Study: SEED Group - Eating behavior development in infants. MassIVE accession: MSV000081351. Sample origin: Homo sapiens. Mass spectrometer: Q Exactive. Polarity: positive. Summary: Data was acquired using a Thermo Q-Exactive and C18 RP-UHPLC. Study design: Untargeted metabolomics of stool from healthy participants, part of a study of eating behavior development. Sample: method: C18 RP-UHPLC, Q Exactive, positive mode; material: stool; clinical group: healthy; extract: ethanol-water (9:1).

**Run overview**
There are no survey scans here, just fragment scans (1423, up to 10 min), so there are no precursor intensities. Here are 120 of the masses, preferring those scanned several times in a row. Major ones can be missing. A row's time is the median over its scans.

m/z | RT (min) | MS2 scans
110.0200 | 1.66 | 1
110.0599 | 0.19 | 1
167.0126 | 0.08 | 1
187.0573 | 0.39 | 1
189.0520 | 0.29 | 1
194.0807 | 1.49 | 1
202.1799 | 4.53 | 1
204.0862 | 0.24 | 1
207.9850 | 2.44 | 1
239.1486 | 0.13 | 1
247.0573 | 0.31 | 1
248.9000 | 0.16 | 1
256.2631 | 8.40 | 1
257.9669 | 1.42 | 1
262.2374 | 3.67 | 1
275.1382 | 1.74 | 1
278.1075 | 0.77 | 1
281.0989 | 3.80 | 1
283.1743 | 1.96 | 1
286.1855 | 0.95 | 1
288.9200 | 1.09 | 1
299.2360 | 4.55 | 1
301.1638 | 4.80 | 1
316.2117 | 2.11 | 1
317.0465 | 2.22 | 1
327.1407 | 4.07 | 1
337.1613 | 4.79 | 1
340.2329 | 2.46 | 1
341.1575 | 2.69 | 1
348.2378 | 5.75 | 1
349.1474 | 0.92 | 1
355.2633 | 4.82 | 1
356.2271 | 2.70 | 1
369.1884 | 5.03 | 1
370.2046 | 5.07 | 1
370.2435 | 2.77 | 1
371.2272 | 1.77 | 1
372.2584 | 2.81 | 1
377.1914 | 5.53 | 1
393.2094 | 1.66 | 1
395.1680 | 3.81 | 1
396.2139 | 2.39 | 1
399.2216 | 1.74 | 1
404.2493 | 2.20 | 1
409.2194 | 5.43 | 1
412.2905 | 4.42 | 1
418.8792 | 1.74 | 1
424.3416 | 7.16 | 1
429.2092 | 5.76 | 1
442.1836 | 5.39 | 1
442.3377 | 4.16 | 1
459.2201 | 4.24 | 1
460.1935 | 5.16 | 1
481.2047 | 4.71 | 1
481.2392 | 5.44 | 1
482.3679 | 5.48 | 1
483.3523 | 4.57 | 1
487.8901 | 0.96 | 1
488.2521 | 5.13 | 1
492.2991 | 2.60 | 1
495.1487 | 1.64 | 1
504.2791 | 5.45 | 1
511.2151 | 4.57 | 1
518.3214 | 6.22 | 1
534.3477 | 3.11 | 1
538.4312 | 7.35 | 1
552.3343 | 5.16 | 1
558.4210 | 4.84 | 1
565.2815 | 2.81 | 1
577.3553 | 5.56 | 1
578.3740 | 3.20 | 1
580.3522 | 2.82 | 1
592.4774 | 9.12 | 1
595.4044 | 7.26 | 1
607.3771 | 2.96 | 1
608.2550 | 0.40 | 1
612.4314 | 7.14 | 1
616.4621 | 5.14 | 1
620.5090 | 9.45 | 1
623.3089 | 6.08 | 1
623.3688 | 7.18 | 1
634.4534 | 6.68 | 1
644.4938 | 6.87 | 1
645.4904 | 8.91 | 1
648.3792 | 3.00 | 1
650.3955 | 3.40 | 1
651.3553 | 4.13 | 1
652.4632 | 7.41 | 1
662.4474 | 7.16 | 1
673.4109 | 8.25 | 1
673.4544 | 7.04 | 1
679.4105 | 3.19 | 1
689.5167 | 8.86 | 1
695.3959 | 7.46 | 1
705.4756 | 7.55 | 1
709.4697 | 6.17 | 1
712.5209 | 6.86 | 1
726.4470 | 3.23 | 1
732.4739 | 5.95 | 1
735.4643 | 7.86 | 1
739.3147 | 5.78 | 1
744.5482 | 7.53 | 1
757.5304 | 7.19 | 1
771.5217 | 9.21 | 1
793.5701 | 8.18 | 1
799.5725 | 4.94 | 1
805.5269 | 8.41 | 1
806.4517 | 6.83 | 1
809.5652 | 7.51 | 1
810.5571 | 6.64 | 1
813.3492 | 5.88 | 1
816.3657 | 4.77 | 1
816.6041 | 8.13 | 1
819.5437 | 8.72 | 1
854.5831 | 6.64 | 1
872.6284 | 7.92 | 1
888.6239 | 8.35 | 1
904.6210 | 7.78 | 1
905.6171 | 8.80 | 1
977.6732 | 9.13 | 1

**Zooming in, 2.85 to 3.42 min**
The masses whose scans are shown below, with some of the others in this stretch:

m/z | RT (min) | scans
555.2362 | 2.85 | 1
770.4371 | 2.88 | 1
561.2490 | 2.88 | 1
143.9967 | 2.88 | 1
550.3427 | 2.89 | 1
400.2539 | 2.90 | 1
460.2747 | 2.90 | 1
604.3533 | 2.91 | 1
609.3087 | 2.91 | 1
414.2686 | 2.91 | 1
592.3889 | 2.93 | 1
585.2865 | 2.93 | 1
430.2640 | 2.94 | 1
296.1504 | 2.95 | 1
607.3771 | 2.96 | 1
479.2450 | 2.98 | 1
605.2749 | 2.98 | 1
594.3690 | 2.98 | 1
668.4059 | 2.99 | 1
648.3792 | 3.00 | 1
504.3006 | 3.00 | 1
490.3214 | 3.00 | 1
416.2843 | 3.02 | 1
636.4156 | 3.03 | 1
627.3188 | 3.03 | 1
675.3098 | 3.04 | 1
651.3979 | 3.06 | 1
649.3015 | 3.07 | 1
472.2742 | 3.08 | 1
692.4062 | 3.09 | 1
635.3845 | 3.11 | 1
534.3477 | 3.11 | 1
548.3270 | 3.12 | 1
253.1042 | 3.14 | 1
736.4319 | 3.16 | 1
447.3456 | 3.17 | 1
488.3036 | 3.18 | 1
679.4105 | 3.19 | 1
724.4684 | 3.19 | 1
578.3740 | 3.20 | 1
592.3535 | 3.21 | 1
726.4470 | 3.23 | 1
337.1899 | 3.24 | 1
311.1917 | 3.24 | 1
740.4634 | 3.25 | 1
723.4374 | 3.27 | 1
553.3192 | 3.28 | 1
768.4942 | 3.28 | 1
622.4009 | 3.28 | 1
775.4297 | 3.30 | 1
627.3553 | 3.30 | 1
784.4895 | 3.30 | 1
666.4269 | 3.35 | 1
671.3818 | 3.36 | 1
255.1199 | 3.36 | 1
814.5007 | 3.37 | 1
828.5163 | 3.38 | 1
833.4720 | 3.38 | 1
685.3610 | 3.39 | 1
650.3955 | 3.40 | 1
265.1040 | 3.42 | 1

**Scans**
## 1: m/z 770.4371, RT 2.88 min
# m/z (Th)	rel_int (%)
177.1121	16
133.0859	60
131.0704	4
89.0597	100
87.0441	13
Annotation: Small ions: 89.0597 C4H9O2+, 87.0441 C4H7O2+.

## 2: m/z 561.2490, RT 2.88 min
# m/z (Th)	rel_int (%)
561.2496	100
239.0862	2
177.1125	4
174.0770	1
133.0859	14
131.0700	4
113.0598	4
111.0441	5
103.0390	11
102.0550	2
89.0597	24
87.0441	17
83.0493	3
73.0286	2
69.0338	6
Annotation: Formula candidates: C21H41N2O15+ 0.49. Small ions: 131.0700 C6H11O3+, 113.0598 C6H9O2+, 111.0441 C6H7O2+, 103.0390 C4H7O3+, 102.0550 C4H8NO2+, 89.0597 C4H9O2+, 87.0441 C4H7O2+, 83.0493 C5H7O+, 73.0286 C3H5O2+, 69.0338 C4H5O+.

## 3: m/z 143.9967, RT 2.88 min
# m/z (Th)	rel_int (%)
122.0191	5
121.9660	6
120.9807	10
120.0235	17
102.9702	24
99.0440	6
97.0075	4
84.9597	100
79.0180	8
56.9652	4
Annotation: Likely inorganic or metal-containing ion.

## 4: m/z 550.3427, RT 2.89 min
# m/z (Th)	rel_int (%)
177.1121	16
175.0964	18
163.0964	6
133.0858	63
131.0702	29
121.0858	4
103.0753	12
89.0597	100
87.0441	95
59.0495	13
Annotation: Ion C23H52NO13+, likely [M+NH4]+ of C23H48O13; structure open.
Annotated peaks: 59.0495 C3H7O+; 87.0441 C4H7O2+; 89.0597 C4H9O2+; 103.0753 C5H11O2+; 121.0858 C5H13O3+; 131.0702 C6H11O3+; 163.0964 C7H15O4+; 175.0964 C8H15O4+; 177.1121 C8H17O4+

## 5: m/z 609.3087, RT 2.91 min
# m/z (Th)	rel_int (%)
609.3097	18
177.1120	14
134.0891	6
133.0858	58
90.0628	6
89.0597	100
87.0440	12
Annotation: Ion C26H50NaO14+, likely [M+Na]+ of C26H50O14; structure open. This ion alone may not settle the call.
Annotated peaks: 87.0440 C4H7O2+; 89.0597 C4H9O2+; 177.1120 C8H17O4+; 609.3097 precursor

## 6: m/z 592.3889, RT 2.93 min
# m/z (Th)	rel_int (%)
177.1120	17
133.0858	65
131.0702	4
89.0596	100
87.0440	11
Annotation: Ion C26H58NO13+, likely [M+NH4]+ of C26H54O13; structure open.
Annotated peaks: 87.0440 C4H7O2+; 89.0596 C4H9O2+; 131.0702 C6H11O3+; 177.1120 C8H17O4+
Candidates for C26H54O13 [M+NH4]+, with the chance of each: 0.43 CCOCCOCCOCCOCCOCCOCCOCCOCCOCCOCCOCCOCCO; 0.05 OCCOCCOCCOCCOCCOCCCCOCCOCCOCCOCCOCCOCCO; 0.52 something else

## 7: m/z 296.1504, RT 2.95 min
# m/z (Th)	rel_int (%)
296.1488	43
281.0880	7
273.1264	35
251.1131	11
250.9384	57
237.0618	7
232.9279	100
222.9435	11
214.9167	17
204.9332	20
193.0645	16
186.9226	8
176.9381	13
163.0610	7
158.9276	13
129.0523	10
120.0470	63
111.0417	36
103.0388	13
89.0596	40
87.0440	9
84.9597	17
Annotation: Small ions: 103.0388 C4H7O3+, 89.0596 C4H9O2+, 87.0440 C4H7O2+.

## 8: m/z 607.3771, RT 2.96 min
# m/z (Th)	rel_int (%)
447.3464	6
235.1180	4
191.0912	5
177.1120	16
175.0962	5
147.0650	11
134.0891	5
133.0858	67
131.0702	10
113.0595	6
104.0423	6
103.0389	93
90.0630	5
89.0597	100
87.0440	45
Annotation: Small ions: 131.0702 C6H11O3+, 113.0595 C6H9O2+, 103.0389 C4H7O3+, 89.0597 C4H9O2+, 87.0440 C4H7O2+.

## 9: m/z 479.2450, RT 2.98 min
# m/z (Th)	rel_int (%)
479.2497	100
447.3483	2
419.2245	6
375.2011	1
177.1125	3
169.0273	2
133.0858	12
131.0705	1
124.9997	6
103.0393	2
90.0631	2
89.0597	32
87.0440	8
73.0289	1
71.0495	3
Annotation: Mass differences fit C2H4O2 to 419.2245. Small ions: 103.0393 C4H7O3+, 89.0597 C4H9O2+, 87.0440 C4H7O2+, 71.0495 C4H7O+.

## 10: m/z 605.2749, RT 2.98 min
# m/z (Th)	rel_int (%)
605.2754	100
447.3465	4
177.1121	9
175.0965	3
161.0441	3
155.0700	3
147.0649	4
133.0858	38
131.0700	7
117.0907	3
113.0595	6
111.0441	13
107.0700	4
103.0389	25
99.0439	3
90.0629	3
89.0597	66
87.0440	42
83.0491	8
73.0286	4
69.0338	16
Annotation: Formula candidates: C35H41O9+ 0.36; C23H45N2O16+ 0.19. Small ions: 131.0700 C6H11O3+, 117.0907 C6H13O2+, 113.0595 C6H9O2+, 111.0441 C6H7O2+, 107.0700 C4H11O3+, 103.0389 C4H7O3+, 89.0597 C4H9O2+, 87.0440 C4H7O2+, 83.0491 C5H7O+, 73.0286 C3H5O2+, 69.0338 C4H5O+.

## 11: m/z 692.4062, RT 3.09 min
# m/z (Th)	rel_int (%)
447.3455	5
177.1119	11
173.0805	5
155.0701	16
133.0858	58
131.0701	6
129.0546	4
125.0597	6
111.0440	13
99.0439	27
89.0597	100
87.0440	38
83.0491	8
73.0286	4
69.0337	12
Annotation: Ion C30H62NO16+, likely [M+NH4]+ of C30H58O16; structure open.
Annotated peaks: 69.0337 C4H5O+; 73.0286 C3H5O2+; 83.0491 C5H7O+; 87.0440 C4H7O2+; 89.0597 C4H9O2+; 99.0439 C5H7O2+; 111.0440 C6H7O2+; 125.0597 C7H9O2+; 129.0546 C6H9O3+; 131.0701 C6H11O3+; 155.0701 C8H11O3+; 173.0805 C8H13O4+; 177.1119 C8H17O4+; 447.3455 C28H47O4+

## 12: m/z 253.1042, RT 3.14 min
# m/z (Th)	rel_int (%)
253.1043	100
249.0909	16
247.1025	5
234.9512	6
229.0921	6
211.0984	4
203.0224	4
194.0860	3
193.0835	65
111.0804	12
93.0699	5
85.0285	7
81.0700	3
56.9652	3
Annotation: Ion C11H18NaO5+, likely [M+Na]+ of C11H18O5; structure open.
Annotated peaks: 81.0700 C6H9+; 85.0285 C4H5O2+; 93.0699 C7H9+; 111.0804 C7H11O+; 193.0835 C9H14NaO3+ (C2H4O2 lost); 253.1043 precursor

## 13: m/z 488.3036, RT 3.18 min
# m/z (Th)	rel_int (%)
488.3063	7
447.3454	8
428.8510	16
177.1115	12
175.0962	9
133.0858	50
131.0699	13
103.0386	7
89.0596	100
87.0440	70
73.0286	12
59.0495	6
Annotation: Ion C21H46NO11+, likely [M+NH4]+ of C21H42O11; structure open.
Annotated peaks: 59.0495 C3H7O+; 73.0286 C3H5O2+; 87.0440 C4H7O2+; 89.0596 C4H9O2+; 103.0386 C4H7O3+; 131.0699 C6H11O3+; 175.0962 C8H15O4+; 177.1115 C8H17O4+; 488.3063 precursor
Candidates, with the chance of each: 0.11 OCCOCCOCCOCCOCCOCCOCCOCCOCCOCC1CO1 as [M+NH4]+; 0.09 COCCOCCOCCOCCOCCOCCOCCOCCOCCC(=O)OC as [M+NH4]+; 0.05 NCOCCOCCOCCOCCOCCOCCOCCOCCOCCOCCO as [M+H]+; 0.75 something else

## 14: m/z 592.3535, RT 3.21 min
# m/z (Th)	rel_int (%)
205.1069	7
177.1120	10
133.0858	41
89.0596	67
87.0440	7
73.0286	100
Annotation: Ion C25H54NO14+, likely [M+NH4]+ of C25H50O14; structure open.
Annotated peaks: 73.0286 C3H5O2+; 87.0440 C4H7O2+; 89.0596 C4H9O2+; 177.1120 C8H17O4+; 205.1069 C9H17O5+
Candidates for C25H50O14 [M+NH4]+, with the chance of each: 0.19 O=COCCOCCOCCOCCOCCOCCOCCOCCOCCOCCOCCOCCO (in silico); 0.05 COC(=O)COCCOCCOCCOCCOCCOCCOCCOCCOCCOCCOCCO; 0.04 O=C(O)CCOCCOCCOCCOCCOCCOCCOCCOCCOCCOCCOCCO; 0.72 something else

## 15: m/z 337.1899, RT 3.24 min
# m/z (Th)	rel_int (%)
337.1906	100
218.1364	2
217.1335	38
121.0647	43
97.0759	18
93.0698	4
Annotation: Ion formula C21H25N2O2+; adduct and structure open.
Annotated peaks: 93.0698 C7H9+; 97.0759 C5H9N2+; 121.0647 C8H9O+; 217.1335 C13H17N2O+; 337.1906 precursor

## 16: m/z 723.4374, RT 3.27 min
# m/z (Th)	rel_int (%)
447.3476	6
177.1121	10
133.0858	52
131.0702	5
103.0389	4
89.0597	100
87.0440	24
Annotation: Best structure, with high confidence: HO-PEG16-OH, OCCOCCOCCOCCOCCOCCOCCOCCOCCOCCOCCOCCOCCOCCOCCOCCO (C32H66O17, [M+H]+).
Annotated peaks: 87.0440 C4H7O2+; 89.0597 C4H9O2+; 103.0389 C4H7O3+; 131.0702 C6H11O3+; 177.1121 C8H17O4+
Candidates for C32H66O17 [M+H]+, with the chance of each: 0.95 HO-PEG16-OH, OCCOCCOCCOCCOCCOCCOCCOCCOCCOCCOCCOCCOCCOCCOCCOCCO; 0.05 something else

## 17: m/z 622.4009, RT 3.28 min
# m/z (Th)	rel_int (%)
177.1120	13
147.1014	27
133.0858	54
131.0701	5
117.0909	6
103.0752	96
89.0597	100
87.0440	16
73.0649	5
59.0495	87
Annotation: [M+NH4]+ of C27H56O14; best candidate, uncertain: COCCOCCOCCOCCOCCOCCOCCOCCOCCOCCOCCOCCOCCO.
Annotated peaks: 59.0495 C3H7O+; 73.0649 C4H9O+; 87.0440 C4H7O2+; 89.0597 C4H9O2+; 103.0752 C5H11O2+; 117.0909 C6H13O2+; 131.0701 C6H11O3+; 147.1014 C7H15O3+; 177.1120 C8H17O4+
Candidates for C27H56O14 [M+NH4]+, with the chance of each: 0.65 COCCOCCOCCOCCOCCOCCOCCOCCOCCOCCOCCOCCOCCO; 0.35 something else

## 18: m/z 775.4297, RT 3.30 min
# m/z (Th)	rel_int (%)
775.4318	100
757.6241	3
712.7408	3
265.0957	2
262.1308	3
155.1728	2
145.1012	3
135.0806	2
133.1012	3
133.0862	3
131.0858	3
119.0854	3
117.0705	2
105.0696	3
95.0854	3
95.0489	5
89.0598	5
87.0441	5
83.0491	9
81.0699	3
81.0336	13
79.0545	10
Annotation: Small ions: 145.1012 C11H13+, 135.0806 C9H11O+, 131.0858 C10H11+, 119.0854 C9H11+, 105.0696 C8H9+, 95.0854 C7H11+, 95.0489 C6H7O+, 89.0598 C4H9O2+, 87.0441 C4H7O2+, 83.0491 C5H7O+, 81.0699 C6H9+, 81.0336 C5H5O+, 79.0545 C6H7+.

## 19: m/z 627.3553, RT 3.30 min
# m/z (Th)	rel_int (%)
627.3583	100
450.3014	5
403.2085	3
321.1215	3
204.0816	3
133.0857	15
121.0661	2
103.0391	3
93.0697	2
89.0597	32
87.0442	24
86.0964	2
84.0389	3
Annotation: Elutes with scan 17, and together they fit one molecule, C27H56O14, as [M+NH4]+ there and [M+Na]+ here. [M+Na]+ of C27H56O14; best candidate, uncertain: COCCOCCOCCOCCOCCOCCOCCOCCOCCOCCOCCOCCOCCO. This ion alone may not settle the call.
Annotated peaks: 87.0442 C4H7O2+; 89.0597 C4H9O2+; 93.0697 C7H9+; 103.0391 C4H7O3+; 627.3583 precursor

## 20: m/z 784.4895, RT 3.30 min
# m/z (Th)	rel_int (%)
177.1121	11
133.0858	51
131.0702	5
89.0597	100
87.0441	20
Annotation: [M+NH4]+ of C34H70O18, probably HO-PEG17-OH, OCCOCCOCCOCCOCCOCCOCCOCCOCCOCCOCCOCCOCCOCCOCCOCCOCCO. Class: Organooxygen compounds.
Annotated peaks: 87.0441 C4H7O2+; 89.0597 C4H9O2+; 131.0702 C6H11O3+; 177.1121 C8H17O4+
Candidates for C34H70O18 [M+NH4]+, with the chance of each: 0.87 HO-PEG17-OH, OCCOCCOCCOCCOCCOCCOCCOCCOCCOCCOCCOCCOCCOCCOCCOCCOCCO; 0.13 something else

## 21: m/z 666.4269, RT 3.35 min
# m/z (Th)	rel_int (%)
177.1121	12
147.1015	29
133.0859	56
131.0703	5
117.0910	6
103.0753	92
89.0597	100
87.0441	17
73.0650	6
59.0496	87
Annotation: [M+NH4]+ of C29H60O15; best candidate, uncertain: COCCOCCOCCOCCOCCOCCOCCOCCOCCOCCOCCOCCOCCOCCO.
Annotated peaks: 59.0496 C3H7O+; 73.0650 C4H9O+; 87.0441 C4H7O2+; 89.0597 C4H9O2+; 103.0753 C5H11O2+; 117.0910 C6H13O2+; 131.0703 C6H11O3+; 147.1015 C7H15O3+; 177.1121 C8H17O4+
Candidates for C29H60O15 [M+NH4]+, with the chance of each: 0.70 COCCOCCOCCOCCOCCOCCOCCOCCOCCOCCOCCOCCOCCOCCO; 0.30 something else

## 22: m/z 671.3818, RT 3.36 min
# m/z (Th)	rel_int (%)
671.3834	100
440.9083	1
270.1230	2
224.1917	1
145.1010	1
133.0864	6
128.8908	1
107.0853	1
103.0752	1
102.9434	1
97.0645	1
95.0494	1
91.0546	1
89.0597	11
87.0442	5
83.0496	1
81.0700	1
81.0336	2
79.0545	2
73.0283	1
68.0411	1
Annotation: Appears at about the same time as scan 21, and together they fit one molecule, C29H60O15, as [M+NH4]+ there and [M+Na]+ here. [M+Na]+ of C29H60O15; best candidate, uncertain: COCCOCCOCCOCCOCCOCCOCCOCCOCCOCCOCCOCCOCCOCCO. This ion alone may not settle the call.
Annotated peaks: 73.0283 C3H5O2+; 79.0545 C6H7+; 81.0336 C5H5O+; 81.0700 C6H9+; 83.0496 C5H7O+; 87.0442 C4H7O2+; 89.0597 C4H9O2+; 91.0546 C7H7+; 95.0494 C6H7O+; 97.0645 C6H9O+; 103.0752 C5H11O2+; 107.0853 C8H11+; 145.1010 C11H13+; 671.3834 precursor

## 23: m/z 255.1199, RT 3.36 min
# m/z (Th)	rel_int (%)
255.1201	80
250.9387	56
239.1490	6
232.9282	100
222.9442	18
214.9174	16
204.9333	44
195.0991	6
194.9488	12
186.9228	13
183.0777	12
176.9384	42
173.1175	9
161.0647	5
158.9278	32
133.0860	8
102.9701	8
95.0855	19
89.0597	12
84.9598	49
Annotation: Likely inorganic or metal-containing ion.

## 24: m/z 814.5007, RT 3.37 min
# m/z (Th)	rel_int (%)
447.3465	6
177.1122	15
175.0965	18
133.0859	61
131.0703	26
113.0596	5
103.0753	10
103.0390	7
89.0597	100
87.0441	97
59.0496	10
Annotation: Ion C35H76NO19+, likely [M+NH4]+ of C35H72O19; structure open. A better scan would help confirm this.
Annotated peaks: 59.0496 C3H7O+; 87.0441 C4H7O2+; 89.0597 C4H9O2+; 103.0390 C4H7O3+; 103.0753 C5H11O2+; 113.0596 C6H9O2+; 131.0703 C6H11O3+; 175.0965 C8H15O4+; 177.1122 C8H17O4+; 447.3465 C28H47O4+
Candidates for C35H72O19 [M+NH4]+, with the chance of each: 0.06 OCCOCCOCCOCCOCCOCCOCCOCCOCCOCCOCCOCCOCCOCCOCCOCCOCC(O)CO (in silico); 0.04 OCCOCCOCCOCCOCC(COCCOCCOCCO)(COCCOCCOCCOCCO)COCCOCCOCCOCCO; 0.90 something else

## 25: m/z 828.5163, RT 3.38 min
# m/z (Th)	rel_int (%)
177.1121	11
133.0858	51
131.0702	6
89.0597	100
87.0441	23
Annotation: [M+NH4]+ of C36H74O19, probably OCCOCCOCCOCCOCCOCCOCCOCCOCCOCCOCCOCCOCCOCCOCCOCCOCCOCCO. Class: Organooxygen compounds.
Annotated peaks: 87.0441 C4H7O2+; 89.0597 C4H9O2+; 131.0702 C6H11O3+; 177.1121 C8H17O4+
Candidates for C36H74O19 [M+NH4]+, with the chance of each: 0.70 OCCOCCOCCOCCOCCOCCOCCOCCOCCOCCOCCOCCOCCOCCOCCOCCOCCOCCO; 0.30 something else

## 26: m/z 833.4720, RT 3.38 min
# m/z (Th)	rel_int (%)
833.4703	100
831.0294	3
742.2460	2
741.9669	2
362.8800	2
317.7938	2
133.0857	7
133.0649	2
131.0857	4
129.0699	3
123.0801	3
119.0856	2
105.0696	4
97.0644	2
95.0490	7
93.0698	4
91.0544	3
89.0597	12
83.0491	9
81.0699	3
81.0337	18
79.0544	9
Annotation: Comes out with scan 25, and together they fit one molecule, C36H74O19, as [M+NH4]+ there and [M+Na]+ here. [M+Na]+ of C36H74O19; best candidate, uncertain: OCCOCCOCCOCCOCCOCCOCCOCCOCCOCCOCCOCCOCCOCCOCCOCCOCCOCCO. Class: Organooxygen compounds. This ion alone may not settle the call.
Annotated peaks: 79.0544 C6H7+; 81.0337 C5H5O+; 81.0699 C6H9+; 83.0491 C5H7O+; 89.0597 C4H9O2+; 91.0544 C7H7+; 93.0698 C7H9+; 95.0490 C6H7O+; 97.0644 C6H9O+; 105.0696 C8H9+; 119.0856 C9H11+; 123.0801 C8H11O+; 129.0699 C10H9+; 131.0857 C10H11+; 133.0649 C9H9O+; 833.4703 precursor

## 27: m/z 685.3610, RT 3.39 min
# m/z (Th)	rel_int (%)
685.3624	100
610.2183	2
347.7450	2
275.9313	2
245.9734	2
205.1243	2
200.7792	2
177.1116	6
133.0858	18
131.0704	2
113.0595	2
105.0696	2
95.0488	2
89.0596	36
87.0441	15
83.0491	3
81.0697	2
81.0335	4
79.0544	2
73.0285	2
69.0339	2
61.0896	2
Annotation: Ion C29H58NaO16+, likely [M+Na]+ of C29H58O16; structure open. This ion alone may not settle the call.
Annotated peaks: 69.0339 C4H5O+; 73.0285 C3H5O2+; 79.0544 C6H7+; 81.0335 C5H5O+; 81.0697 C6H9+; 83.0491 C5H7O+; 87.0441 C4H7O2+; 89.0596 C4H9O2+; 95.0488 C6H7O+; 105.0696 C8H9+; 113.0595 C6H9O2+; 131.0704 C6H11O3+; 177.1116 C8H17O4+; 685.3624 precursor

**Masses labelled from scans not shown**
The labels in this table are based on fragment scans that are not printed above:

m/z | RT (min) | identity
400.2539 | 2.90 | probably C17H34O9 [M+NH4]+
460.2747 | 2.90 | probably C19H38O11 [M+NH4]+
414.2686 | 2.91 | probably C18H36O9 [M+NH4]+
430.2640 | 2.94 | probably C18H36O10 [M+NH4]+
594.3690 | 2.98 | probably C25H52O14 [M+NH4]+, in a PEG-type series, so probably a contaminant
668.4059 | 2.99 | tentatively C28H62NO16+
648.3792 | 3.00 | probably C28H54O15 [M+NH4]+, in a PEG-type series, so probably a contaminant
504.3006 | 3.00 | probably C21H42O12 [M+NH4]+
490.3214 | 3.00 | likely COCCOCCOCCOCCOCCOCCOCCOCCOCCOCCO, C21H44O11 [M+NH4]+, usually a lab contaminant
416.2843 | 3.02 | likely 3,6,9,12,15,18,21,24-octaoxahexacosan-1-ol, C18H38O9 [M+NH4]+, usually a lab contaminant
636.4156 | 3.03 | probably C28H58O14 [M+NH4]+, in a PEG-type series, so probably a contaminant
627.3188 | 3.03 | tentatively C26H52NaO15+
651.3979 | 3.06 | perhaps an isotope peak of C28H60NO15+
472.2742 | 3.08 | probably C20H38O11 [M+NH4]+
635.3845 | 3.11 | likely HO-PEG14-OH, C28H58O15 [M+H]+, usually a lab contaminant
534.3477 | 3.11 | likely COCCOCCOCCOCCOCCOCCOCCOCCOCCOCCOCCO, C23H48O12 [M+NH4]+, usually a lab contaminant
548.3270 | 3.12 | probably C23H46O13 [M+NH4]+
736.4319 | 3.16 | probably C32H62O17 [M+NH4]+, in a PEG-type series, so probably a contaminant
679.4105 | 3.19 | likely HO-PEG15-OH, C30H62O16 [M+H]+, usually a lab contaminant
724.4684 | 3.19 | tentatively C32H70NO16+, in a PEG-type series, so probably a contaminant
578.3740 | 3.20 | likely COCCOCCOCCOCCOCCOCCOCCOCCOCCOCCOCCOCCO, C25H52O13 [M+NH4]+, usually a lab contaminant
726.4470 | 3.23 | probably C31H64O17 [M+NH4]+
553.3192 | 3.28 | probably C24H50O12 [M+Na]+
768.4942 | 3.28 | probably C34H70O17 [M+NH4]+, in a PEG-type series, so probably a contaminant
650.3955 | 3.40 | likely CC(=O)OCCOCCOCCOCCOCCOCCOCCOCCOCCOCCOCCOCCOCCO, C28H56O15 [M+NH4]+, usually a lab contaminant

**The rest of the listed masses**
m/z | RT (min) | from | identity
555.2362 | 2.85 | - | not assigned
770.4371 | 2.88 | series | probably an ethoxylated polymer, one of a series with steps of C2H4O
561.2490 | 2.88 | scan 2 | not assigned
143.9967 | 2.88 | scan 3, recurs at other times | probably an inorganic or metal-containing ion (perhaps background, or a peak's tail)
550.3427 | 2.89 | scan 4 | probably C23H48O13 [M+NH4]+, in a PEG-type series, so probably a contaminant
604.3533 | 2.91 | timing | probably [M+NH4]+ of the molecule that gives 609.3087 (C26H50O14), in a PEG-type series, so probably a contaminant
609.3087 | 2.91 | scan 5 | probably C26H50O14 [M+Na]+, in a PEG-type series, so probably a contaminant
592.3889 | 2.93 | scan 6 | probably C26H54O13 [M+NH4]+, in a PEG-type series, so probably a contaminant
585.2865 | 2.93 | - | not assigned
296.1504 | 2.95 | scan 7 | not assigned
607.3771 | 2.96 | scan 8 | not assigned
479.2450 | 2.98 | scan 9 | not assigned
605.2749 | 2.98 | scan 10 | not assigned
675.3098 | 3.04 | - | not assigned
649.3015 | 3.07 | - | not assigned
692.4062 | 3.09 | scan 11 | probably C30H58O16 [M+NH4]+, in a PEG-type series, so probably a contaminant
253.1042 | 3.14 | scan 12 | probably C11H18O5 [M+Na]+
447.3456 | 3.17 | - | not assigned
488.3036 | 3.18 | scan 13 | probably C21H42O11 [M+NH4]+
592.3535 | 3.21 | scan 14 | probably C25H50O14 [M+NH4]+
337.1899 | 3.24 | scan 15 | C21H25N2O2+
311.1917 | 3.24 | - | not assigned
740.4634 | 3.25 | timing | probably [M+NH4]+ of the molecule that gives 723.4374 (HO-PEG16-OH), usually a lab contaminant
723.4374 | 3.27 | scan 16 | HO-PEG16-OH, C32H66O17 [M+H]+, usually a lab contaminant
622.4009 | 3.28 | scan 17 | tentatively COCCOCCOCCOCCOCCOCCOCCOCCOCCOCCOCCOCCOCCO, C27H56O14 [M+NH4]+, usually a lab contaminant
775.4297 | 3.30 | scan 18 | not assigned
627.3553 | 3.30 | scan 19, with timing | probably [M+Na]+ of the molecule that gives 622.4009 (tentatively COCCOCCOCCOCCOCCOCCOCCOCCOCCOCCOCCOCCOCCO), usually a lab contaminant
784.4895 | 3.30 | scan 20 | likely HO-PEG17-OH, C34H70O18 [M+NH4]+, usually a lab contaminant
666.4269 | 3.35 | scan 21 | tentatively COCCOCCOCCOCCOCCOCCOCCOCCOCCOCCOCCOCCOCCOCCO, C29H60O15 [M+NH4]+, usually a lab contaminant
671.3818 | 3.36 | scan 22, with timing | probably [M+Na]+ of the molecule that gives 666.4269 (tentatively COCCOCCOCCOCCOCCOCCOCCOCCOCCOCCOCCOCCOCCOCCO), usually a lab contaminant
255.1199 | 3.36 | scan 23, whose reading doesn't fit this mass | not assigned
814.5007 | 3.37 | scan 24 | probably C35H72O19 [M+NH4]+
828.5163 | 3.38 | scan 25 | likely OCCOCCOCCOCCOCCOCCOCCOCCOCCOCCOCCOCCOCCOCCOCCOCCOCCOCCO, C36H74O19 [M+NH4]+, usually a lab contaminant
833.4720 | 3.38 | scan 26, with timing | probably [M+Na]+ of the molecule that gives 828.5163 (C36H74O19), usually a lab contaminant
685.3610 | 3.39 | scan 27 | probably C29H58O16 [M+Na]+
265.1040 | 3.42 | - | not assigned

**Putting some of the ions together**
- At 2.91 min, 2 masses probably come from one molecule, C26H50O14, in a PEG-type series, so probably a contaminant: 609.3087 [M+Na]+ and 604.3533 [M+NH4]+.
- At 3.27 min, 2 masses probably come from one molecule, HO-PEG16-OH (C32H66O17), usually a lab contaminant: 723.4374 [M+H]+ and 740.4634 [M+NH4]+.
- At 3.28 min, 2 masses probably come from one molecule, tentatively COCCOCCOCCOCCOCCOCCOCCOCCOCCOCCOCCOCCOCCO (C27H56O14), usually a lab contaminant: 622.4009 [M+NH4]+ and 627.3553 [M+Na]+.
- At 3.35 min, 2 masses probably come from one molecule, tentatively COCCOCCOCCOCCOCCOCCOCCOCCOCCOCCOCCOCCOCCOCCO (C29H60O15), usually a lab contaminant: 666.4269 [M+NH4]+ and 671.3818 [M+Na]+.
- At 3.38 min, 2 masses probably come from one molecule, likely OCCOCCOCCOCCOCCOCCOCCOCCOCCOCCOCCOCCOCCOCCOCCOCCOCCOCCO (C36H74O19), usually a lab contaminant: 828.5163 [M+NH4]+ and 833.4720 [M+Na]+.